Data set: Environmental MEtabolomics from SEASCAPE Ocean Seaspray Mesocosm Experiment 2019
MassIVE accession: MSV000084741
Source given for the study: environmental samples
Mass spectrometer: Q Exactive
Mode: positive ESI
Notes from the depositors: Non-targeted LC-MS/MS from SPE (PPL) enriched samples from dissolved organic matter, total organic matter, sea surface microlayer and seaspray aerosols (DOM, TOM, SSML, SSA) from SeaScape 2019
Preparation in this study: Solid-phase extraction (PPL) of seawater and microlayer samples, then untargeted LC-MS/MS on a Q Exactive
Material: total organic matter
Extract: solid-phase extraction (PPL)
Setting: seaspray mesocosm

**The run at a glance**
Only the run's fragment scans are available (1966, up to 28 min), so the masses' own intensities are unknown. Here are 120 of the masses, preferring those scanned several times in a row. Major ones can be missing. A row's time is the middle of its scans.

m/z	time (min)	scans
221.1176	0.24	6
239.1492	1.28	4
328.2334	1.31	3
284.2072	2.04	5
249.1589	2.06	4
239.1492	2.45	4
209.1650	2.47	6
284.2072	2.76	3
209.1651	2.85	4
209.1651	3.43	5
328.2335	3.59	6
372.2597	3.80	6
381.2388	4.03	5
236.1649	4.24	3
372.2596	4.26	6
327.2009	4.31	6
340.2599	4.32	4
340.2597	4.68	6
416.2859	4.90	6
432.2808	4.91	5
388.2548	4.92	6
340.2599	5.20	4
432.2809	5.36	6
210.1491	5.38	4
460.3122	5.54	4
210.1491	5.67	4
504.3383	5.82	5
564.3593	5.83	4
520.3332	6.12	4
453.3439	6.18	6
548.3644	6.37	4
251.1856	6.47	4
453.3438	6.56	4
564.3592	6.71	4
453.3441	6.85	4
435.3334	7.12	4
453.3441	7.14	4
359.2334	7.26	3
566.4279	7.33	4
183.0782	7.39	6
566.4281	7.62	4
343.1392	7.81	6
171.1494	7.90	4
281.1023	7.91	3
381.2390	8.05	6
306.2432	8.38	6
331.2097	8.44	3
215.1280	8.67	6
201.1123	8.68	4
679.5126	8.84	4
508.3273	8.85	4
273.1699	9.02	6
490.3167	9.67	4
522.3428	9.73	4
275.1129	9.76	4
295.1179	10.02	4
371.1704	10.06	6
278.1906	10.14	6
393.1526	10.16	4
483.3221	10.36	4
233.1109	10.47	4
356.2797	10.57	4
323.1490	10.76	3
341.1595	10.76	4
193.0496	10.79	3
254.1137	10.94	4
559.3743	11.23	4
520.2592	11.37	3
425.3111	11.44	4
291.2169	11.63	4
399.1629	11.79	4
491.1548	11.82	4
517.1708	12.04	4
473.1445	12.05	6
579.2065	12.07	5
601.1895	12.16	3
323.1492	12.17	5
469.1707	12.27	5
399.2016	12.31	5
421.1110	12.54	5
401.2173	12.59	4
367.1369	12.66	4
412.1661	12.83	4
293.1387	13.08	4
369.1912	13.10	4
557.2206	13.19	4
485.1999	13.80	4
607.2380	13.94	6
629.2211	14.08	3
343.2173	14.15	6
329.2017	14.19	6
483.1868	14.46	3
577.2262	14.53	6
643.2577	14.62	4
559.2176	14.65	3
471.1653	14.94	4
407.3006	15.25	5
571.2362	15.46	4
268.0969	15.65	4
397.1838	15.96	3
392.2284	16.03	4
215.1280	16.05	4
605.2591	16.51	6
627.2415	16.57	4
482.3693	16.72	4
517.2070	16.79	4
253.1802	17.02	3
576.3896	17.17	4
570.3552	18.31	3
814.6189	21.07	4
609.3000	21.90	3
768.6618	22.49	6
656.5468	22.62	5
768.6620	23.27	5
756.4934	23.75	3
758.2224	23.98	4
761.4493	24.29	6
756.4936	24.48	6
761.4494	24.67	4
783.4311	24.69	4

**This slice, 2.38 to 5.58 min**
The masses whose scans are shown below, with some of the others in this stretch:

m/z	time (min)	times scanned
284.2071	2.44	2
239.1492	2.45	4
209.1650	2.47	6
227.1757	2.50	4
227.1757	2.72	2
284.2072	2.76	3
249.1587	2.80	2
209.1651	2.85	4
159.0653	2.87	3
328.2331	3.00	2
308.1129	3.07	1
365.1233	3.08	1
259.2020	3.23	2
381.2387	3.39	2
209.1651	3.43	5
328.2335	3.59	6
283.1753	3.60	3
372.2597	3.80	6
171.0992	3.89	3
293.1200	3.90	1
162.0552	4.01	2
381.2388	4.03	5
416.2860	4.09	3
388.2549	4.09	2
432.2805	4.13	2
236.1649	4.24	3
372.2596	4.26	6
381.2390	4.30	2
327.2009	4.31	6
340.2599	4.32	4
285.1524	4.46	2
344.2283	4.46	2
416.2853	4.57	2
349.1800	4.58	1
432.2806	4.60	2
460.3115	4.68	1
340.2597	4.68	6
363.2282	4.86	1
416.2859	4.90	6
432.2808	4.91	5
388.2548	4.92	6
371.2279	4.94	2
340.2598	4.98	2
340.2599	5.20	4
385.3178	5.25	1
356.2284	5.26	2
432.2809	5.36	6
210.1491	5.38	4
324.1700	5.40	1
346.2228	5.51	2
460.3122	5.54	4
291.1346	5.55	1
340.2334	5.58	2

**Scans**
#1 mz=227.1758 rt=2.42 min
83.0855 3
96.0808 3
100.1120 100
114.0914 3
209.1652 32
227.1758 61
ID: Ion formula C12H23N2O2+; adduct and structure open. Estimated probability 1.00.
Fragment ions: 227.1758 = C12H23N2O2+ (precursor); 209.1652 = C12H21N2O+ (H2O lost); 100.1120 = C6H14N+ (C6H9NO2 lost)

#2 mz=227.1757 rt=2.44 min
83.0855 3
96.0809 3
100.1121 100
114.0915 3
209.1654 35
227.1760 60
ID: Ion formula C12H23N2O2+; adduct and structure open. Estimated probability 1.00.
Fragment ions: 227.1760 = C12H23N2O2+ (precursor); 209.1654 = C12H21N2O+ (H2O lost); 100.1121 = C6H14N+ (C6H9NO2 lost)

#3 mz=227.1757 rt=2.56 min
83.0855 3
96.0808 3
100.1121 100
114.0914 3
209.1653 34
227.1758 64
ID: Ion formula C12H23N2O2+; adduct and structure open. Estimated probability 1.00.
Fragment ions: 227.1758 = C12H23N2O2+ (precursor); 209.1653 = C12H21N2O+ (H2O lost); 100.1121 = C6H14N+ (C6H9NO2 lost)

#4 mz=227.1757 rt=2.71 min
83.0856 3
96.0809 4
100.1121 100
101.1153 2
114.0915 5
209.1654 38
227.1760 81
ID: Ion formula C12H23N2O2+; adduct and structure open. Estimated probability 1.00.
Fragment ions: 227.1760 = C12H23N2O2+ (precursor); 209.1654 = C12H21N2O+ (H2O lost); 114.0915 = C6H12NO+ (C6H11NO lost); 100.1121 = C6H14N+ (C6H9NO2 lost); 96.0809 = C6H10N+ (C6H13NO2 lost)

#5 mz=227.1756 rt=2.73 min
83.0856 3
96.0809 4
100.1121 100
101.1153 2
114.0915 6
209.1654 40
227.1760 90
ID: Ion formula C12H23N2O2+; adduct and structure open. Estimated probability 1.00.
Fragment ions: 227.1760 = C12H23N2O2+ (precursor); 209.1654 = C12H21N2O+ (H2O lost); 114.0915 = C6H12NO+ (C6H11NO lost); 100.1121 = C6H14N+ (C6H9NO2 lost); 96.0809 = C6H10N+ (C6H13NO2 lost)

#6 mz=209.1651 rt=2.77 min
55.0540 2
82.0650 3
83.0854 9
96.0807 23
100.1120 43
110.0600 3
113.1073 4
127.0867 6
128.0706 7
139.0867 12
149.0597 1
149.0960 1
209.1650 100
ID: Ion formula C12H21N2O+; adduct and structure open. Estimated probability 0.99.
Fragment ions: 209.1650 = C12H21N2O+ (precursor); 139.0867 = C7H11N2O+ (C5H10 lost); 127.0867 = C6H11N2O+ (C6H10 lost); 113.1073 = C6H13N2+ (C6H8O lost); 110.0600 = C6H8NO+ (C6H13N lost); 100.1120 = C6H14N+ (C6H7NO lost); 96.0807 = C6H10N+ (C6H11NO lost); 83.0854 = C6H11+ (C6H10N2O lost); 82.0650 = C5H8N+ (C7H13NO lost)

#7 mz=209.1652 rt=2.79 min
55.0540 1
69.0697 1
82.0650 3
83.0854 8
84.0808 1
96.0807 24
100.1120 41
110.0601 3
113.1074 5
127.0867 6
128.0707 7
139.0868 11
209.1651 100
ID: Ion formula C12H21N2O+; adduct and structure open. Estimated probability 0.99.
Fragment ions: 209.1651 = C12H21N2O+ (precursor); 139.0868 = C7H11N2O+ (C5H10 lost); 127.0867 = C6H11N2O+ (C6H10 lost); 113.1074 = C6H13N2+ (C6H8O lost); 110.0601 = C6H8NO+ (C6H13N lost); 100.1120 = C6H14N+ (C6H7NO lost); 96.0807 = C6H10N+ (C6H11NO lost); 83.0854 = C6H11+ (C6H10N2O lost); 82.0650 = C5H8N+ (C7H13NO lost)

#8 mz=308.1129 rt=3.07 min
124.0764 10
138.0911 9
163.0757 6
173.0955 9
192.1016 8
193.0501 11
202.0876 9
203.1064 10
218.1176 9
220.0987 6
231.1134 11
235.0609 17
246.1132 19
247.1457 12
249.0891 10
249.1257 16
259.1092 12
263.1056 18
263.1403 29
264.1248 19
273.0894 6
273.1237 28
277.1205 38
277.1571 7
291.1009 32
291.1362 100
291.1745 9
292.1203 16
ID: Reads as metal adduct ion. Estimated probability 0.61.

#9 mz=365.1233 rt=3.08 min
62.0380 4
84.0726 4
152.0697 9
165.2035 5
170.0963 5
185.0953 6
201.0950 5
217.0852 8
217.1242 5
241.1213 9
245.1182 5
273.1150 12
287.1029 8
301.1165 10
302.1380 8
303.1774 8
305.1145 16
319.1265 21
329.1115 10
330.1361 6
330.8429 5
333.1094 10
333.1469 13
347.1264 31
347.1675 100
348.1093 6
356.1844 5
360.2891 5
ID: Tentative composition C18H21O8+. This spectrum alone may not be enough to confirm it.

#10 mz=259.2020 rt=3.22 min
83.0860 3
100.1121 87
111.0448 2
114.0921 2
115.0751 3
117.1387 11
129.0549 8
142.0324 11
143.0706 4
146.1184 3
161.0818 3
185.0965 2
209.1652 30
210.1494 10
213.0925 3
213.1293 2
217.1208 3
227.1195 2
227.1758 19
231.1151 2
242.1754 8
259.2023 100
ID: C13H27N2O3+; most likely C13H26N2O3 as [M+H]+. No structure assigned. Estimated probability 0.96. Likely class: Fatty Acyls.
Fragment ions: 259.2023 = C13H27N2O3+ (precursor); 242.1754 = C13H24NO3+ (NH3 lost); 227.1758 = C12H23N2O2+ (CH4O lost); 210.1494 = C12H20NO2+; 209.1652 = C12H21N2O+; 143.0706 = C7H11O3+ (C6H16N2 lost); 129.0549 = C6H9O3+ (C7H18N2 lost); 117.1387 = C6H17N2+ (C7H10O3 lost); 100.1121 = C6H14N+ (C7H13NO3 lost)
Candidates for C13H26N2O3 [M+H]+, with the chance of each: methyl 6-(6-aminohexylamino)-6-oxohexanoate, COC(=O)CCCCC(=O)NCCCCCCN 45%; 7-(6-aminohexylamino)-7-oxoheptanoic acid, NCCCCCCNC(=O)CCCCCC(=O)O 18%; not listed 37%

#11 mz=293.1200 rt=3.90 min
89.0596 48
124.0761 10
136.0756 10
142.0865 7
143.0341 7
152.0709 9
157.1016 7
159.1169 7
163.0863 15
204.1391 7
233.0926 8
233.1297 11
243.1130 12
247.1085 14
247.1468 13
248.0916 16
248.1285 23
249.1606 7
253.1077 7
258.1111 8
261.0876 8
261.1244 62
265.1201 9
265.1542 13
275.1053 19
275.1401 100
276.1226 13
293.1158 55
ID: Small ions: 163.0863 C9H11N2O+, 159.1169 C12H15+, 157.1016 C12H13+, 136.0756 C8H10NO+, 89.0596 C4H9O2+. No formula scored well. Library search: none.

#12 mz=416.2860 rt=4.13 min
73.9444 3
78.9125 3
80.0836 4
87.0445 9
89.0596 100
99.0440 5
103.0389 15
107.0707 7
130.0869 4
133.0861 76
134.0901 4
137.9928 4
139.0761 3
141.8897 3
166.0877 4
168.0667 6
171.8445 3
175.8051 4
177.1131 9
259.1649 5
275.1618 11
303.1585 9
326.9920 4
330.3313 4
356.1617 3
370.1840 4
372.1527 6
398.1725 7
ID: C18H42NO9+; most likely C18H38O9 as [M+NH4]+. No structure assigned. Estimated probability 0.90.
Fragment ions: 177.1131 = C8H17O4+; 133.0861 = C6H13O3+; 107.0707 = C4H11O3+; 103.0389 = C4H7O3+; 99.0440 = C5H7O2+; 89.0596 = C4H9O2+; 87.0445 = C4H7O2+

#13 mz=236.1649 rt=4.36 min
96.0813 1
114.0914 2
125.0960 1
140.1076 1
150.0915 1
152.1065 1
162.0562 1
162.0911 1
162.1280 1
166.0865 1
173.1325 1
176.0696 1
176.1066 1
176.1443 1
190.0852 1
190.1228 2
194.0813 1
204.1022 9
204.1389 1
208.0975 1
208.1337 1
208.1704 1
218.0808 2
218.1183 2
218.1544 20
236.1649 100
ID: Ion formula C14H22NO2+; adduct and structure open. Estimated probability 1.00.
Fragment ions: 236.1649 = C14H22NO2+ (precursor); 218.1544 = C14H20NO+ (H2O lost); 208.1704 = C13H22NO+ (CO lost); 204.1389 = C13H18NO+ (CH4O lost); 190.1228 = C12H16NO+ (C2H6O lost); 176.1066 = C11H14NO+ (C3H8O lost); 152.1065 = C9H14NO+ (C5H8O lost); 114.0914 = C6H12NO+ (C8H10O lost)

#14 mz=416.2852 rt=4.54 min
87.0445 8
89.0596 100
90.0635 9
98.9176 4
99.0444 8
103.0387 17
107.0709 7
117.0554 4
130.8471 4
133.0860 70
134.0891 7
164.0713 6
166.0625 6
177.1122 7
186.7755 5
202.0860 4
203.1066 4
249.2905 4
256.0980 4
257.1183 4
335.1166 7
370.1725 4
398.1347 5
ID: C18H42NO9+; most likely C18H38O9 as [M+NH4]+. No structure assigned. Estimated probability 0.92.
Fragment ions: 203.1066 = C13H15O2+; 177.1122 = C8H17O4+; 164.0713 = C9H10NO2+; 133.0860 = C6H13O3+; 107.0709 = C4H11O3+; 103.0387 = C4H7O3+; 99.0444 = C5H7O2+; 89.0596 = C4H9O2+; 87.0445 = C4H7O2+

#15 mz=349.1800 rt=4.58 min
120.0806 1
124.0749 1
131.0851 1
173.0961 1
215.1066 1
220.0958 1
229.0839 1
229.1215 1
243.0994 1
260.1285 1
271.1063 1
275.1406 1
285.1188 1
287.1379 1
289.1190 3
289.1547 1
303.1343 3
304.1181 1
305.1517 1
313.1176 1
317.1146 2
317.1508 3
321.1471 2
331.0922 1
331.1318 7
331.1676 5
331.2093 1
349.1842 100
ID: Reads as metal adduct ion. Estimated probability 0.56.

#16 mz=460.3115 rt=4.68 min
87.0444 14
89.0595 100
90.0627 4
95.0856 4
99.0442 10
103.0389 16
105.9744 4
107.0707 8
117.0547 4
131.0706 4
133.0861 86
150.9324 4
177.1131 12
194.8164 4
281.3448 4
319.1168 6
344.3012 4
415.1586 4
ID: Tentatively PEG-10EO, CCOCCOCCOCCOCCOCCOCCOCCOCCOCCO (C20H42O10, [M+NH4]+). Estimated probability 0.51. Likely class: Organooxygen compounds.
Fragment ions: 177.1131 = C8H17O4+; 133.0861 = C6H13O3+; 131.0706 = C6H11O3+; 117.0547 = C5H9O3+; 107.0707 = C4H11O3+; 103.0389 = C4H7O3+; 99.0442 = C5H7O2+; 89.0595 = C4H9O2+; 87.0444 = C4H7O2+
Candidates for C20H42O10 [M+NH4]+, with the chance of each: PEG-10EO, CCOCCOCCOCCOCCOCCOCCOCCOCCOCCO 51%; not listed 49%

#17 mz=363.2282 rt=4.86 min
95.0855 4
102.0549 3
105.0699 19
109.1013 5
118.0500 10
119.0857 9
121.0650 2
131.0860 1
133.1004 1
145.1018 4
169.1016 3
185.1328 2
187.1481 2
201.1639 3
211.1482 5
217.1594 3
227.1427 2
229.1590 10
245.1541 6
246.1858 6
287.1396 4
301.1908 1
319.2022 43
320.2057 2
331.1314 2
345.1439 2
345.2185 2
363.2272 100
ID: Tentative composition C20H31N2O4+. Estimated probability 0.79.
Fragment ions: 363.2272 = C20H31N2O4+ (precursor); 319.2022 = C18H27N2O3+ (C2H4O lost); 246.1858 = C16H24NO+ (C4H7NO3 lost); 245.1541 = C16H21O2+ (C4H10N2O2 lost); 229.1590 = C16H21O+ (C4H10N2O3 lost); 217.1594 = C15H21O+ (C5H10N2O3 lost); 211.1482 = C16H19+ (C4H12N2O4 lost); 201.1639 = C15H21+ (C5H10N2O4 lost); 169.1016 = C13H13+ (C7H18N2O4 lost); 145.1018 = C11H13+; 121.0650 = C8H9O+; 119.0857 = C9H11+; 118.0500 = C4H8NO3+; 109.1013 = C8H13+; 105.0699 = C8H9+; 102.0549 = C4H8NO2+; 95.0855 = C7H11+

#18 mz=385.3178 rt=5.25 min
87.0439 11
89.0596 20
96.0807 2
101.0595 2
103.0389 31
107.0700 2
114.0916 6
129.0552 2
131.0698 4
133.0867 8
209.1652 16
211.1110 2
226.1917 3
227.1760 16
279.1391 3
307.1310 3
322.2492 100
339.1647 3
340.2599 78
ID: Neutral losses: C2H7N to 340.2599. Ranked ion formulas (unconfirmed): C20H41N4O3+ 0.69. Top candidate: [M+H]+ of C20H40N4O3. Under C20H41N4O3+: fragments: 340.2599 C18H34N3O3+, 322.2492 C18H32N3O2+, 227.1760 C12H23N2O2+, 209.1652 C12H21N2O+, 131.0698 C6H11O3+, 114.0916 C6H12NO+, 103.0389 C4H7O3+, 87.0439 C4H7O2+. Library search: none.

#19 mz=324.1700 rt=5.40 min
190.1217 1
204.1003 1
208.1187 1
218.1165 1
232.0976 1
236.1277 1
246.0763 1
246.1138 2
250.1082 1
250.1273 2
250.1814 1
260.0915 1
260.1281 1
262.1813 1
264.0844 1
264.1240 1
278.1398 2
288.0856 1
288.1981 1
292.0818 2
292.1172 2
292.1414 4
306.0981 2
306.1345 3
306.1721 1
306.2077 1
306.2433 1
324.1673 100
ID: Likely calcium adduct ion: CaC12H30NO6+. Estimated probability 0.67.

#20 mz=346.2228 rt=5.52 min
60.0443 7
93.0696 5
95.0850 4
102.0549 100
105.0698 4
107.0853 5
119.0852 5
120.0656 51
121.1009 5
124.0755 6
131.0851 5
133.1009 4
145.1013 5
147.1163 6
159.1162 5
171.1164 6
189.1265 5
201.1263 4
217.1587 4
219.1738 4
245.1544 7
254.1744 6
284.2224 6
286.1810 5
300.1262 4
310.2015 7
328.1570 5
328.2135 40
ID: C17H32NO6+; most likely C17H31NO6 as [M+H]+. No structure assigned. Estimated probability 0.73.
Fragment ions: 310.2015 = C17H28NO4+ (2 H2O lost); 284.2224 = C16H30NO3+ (CH2O3 lost); 254.1744 = C14H24NO3+ (C3H8O3 lost); 245.1544 = C16H21O2+; 219.1738 = C15H23O+; 171.1164 = C13H15+; 159.1162 = C12H15+; 147.1163 = C11H15+; 145.1013 = C11H13+; 133.1009 = C10H13+; 131.0851 = C10H11+; 124.0755 = C7H10NO+; 121.1009 = C9H13+; 120.0656 = C4H10NO3+; 119.0852 = C9H11+; 107.0853 = C8H11+; 102.0549 = C4H8NO2+; 93.0696 = C7H9+; 60.0443 = C2H6NO+

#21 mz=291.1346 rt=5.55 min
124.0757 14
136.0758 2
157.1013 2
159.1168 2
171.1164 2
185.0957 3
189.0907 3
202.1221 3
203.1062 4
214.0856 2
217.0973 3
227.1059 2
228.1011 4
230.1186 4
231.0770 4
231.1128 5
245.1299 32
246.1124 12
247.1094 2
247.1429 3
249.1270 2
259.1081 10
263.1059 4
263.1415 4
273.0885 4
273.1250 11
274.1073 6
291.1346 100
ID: Ion formula C15H19N2O4+; adduct and structure open. Estimated probability 1.00.
Fragment ions: 291.1346 = C15H19N2O4+ (precursor); 274.1073 = C15H16NO4+ (NH3 lost); 259.1081 = C14H15N2O3+ (CH4O lost); 246.1124 = C14H16NO3+ (CH3NO lost); 231.1128 = C13H15N2O2+ (C2H4O2 lost); 231.0770 = C12H11N2O3+ (C3H8O lost); 230.1186 = C14H16NO2+ (CH3NO2 lost); 217.0973 = C12H13N2O2+ (C3H6O2 lost); 214.0856 = C13H12NO2+ (C2H7NO2 lost); 203.1062 = C13H15O2+ (C2H4N2O2 lost); 202.1221 = C13H16NO+ (C2H3NO3 lost); 189.0907 = C12H13O2+ (C3H6N2O2 lost); 185.0957 = C13H13O+ (C2H6N2O3 lost); 171.1164 = C13H15+ (C2H4N2O4 lost); 159.1168 = C12H15+ (C3H4N2O4 lost); 157.1013 = C12H13+ (C3H6N2O4 lost); 136.0758 = C8H10NO+ (C7H9NO3 lost); 124.0757 = C7H10NO+ (C8H9NO3 lost)

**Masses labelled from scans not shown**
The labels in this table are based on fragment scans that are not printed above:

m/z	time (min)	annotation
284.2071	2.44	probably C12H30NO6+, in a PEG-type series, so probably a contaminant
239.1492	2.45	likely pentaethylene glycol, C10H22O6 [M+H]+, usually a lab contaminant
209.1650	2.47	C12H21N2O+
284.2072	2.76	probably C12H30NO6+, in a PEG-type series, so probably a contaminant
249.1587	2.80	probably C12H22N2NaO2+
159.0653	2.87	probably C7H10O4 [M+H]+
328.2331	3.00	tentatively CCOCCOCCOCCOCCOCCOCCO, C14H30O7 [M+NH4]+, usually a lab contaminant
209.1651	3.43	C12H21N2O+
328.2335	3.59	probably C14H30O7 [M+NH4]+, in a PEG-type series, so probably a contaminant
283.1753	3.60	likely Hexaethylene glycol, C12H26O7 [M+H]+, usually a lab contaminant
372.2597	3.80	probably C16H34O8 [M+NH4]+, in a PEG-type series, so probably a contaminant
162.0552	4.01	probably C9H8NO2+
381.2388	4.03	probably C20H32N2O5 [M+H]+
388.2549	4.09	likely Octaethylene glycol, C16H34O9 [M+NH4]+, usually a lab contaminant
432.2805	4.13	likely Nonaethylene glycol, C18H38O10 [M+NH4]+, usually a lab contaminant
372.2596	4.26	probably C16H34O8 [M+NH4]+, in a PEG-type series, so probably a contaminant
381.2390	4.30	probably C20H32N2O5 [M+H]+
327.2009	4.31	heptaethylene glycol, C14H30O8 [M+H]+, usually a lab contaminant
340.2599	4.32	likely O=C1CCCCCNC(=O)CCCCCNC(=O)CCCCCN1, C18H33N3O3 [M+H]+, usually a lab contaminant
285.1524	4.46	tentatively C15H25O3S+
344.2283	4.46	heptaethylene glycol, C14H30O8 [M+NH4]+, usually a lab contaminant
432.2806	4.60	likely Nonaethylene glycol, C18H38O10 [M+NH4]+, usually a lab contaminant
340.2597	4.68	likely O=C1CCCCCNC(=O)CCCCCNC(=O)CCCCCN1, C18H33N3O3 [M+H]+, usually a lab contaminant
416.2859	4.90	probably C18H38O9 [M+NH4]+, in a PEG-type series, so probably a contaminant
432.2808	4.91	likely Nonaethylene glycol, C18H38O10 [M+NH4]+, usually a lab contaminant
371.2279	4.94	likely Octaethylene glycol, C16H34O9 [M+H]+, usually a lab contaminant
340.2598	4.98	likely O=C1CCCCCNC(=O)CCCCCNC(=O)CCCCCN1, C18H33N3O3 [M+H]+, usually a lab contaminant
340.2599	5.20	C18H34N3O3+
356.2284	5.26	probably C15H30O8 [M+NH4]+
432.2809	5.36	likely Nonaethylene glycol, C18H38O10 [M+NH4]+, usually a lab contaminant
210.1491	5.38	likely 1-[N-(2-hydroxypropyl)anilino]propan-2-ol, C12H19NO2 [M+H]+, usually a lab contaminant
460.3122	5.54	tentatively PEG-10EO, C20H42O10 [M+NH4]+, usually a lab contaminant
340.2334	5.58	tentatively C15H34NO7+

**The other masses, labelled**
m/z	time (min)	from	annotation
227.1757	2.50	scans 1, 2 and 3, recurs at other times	C12H23N2O2+ (perhaps background, or a peak's tail)
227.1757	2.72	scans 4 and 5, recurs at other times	C12H23N2O2+ (perhaps background, or a peak's tail)
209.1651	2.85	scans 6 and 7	C12H21N2O+
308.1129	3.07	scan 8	probably a metal adduct ion
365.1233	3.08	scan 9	tentatively C18H21O8+
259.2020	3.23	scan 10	probably C13H26N2O3 [M+H]+
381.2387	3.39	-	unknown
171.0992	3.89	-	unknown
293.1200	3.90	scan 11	unknown
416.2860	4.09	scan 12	probably C18H38O9 [M+NH4]+, in a PEG-type series, so probably a contaminant
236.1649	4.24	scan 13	C14H22NO2+
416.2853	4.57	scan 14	probably C18H38O9 [M+NH4]+, in a PEG-type series, so probably a contaminant
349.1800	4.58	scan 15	probably a metal adduct ion
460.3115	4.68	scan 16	tentatively PEG-10EO, C20H42O10 [M+NH4]+, usually a lab contaminant
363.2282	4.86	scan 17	tentatively C20H31N2O4+
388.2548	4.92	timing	probably [M+NH4]+ of the molecule that gives 371.2279 (likely Octaethylene glycol), usually a lab contaminant
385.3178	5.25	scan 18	unknown
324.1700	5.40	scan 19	probably a calcium adduct ion
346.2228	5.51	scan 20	probably C17H31NO6 [M+H]+
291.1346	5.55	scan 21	C15H19N2O4+

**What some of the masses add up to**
- At 4.94 min, 2 masses probably come from one molecule, likely Octaethylene glycol (C16H34O9), usually a lab contaminant: 371.2279 [M+H]+ and 388.2548 [M+NH4]+.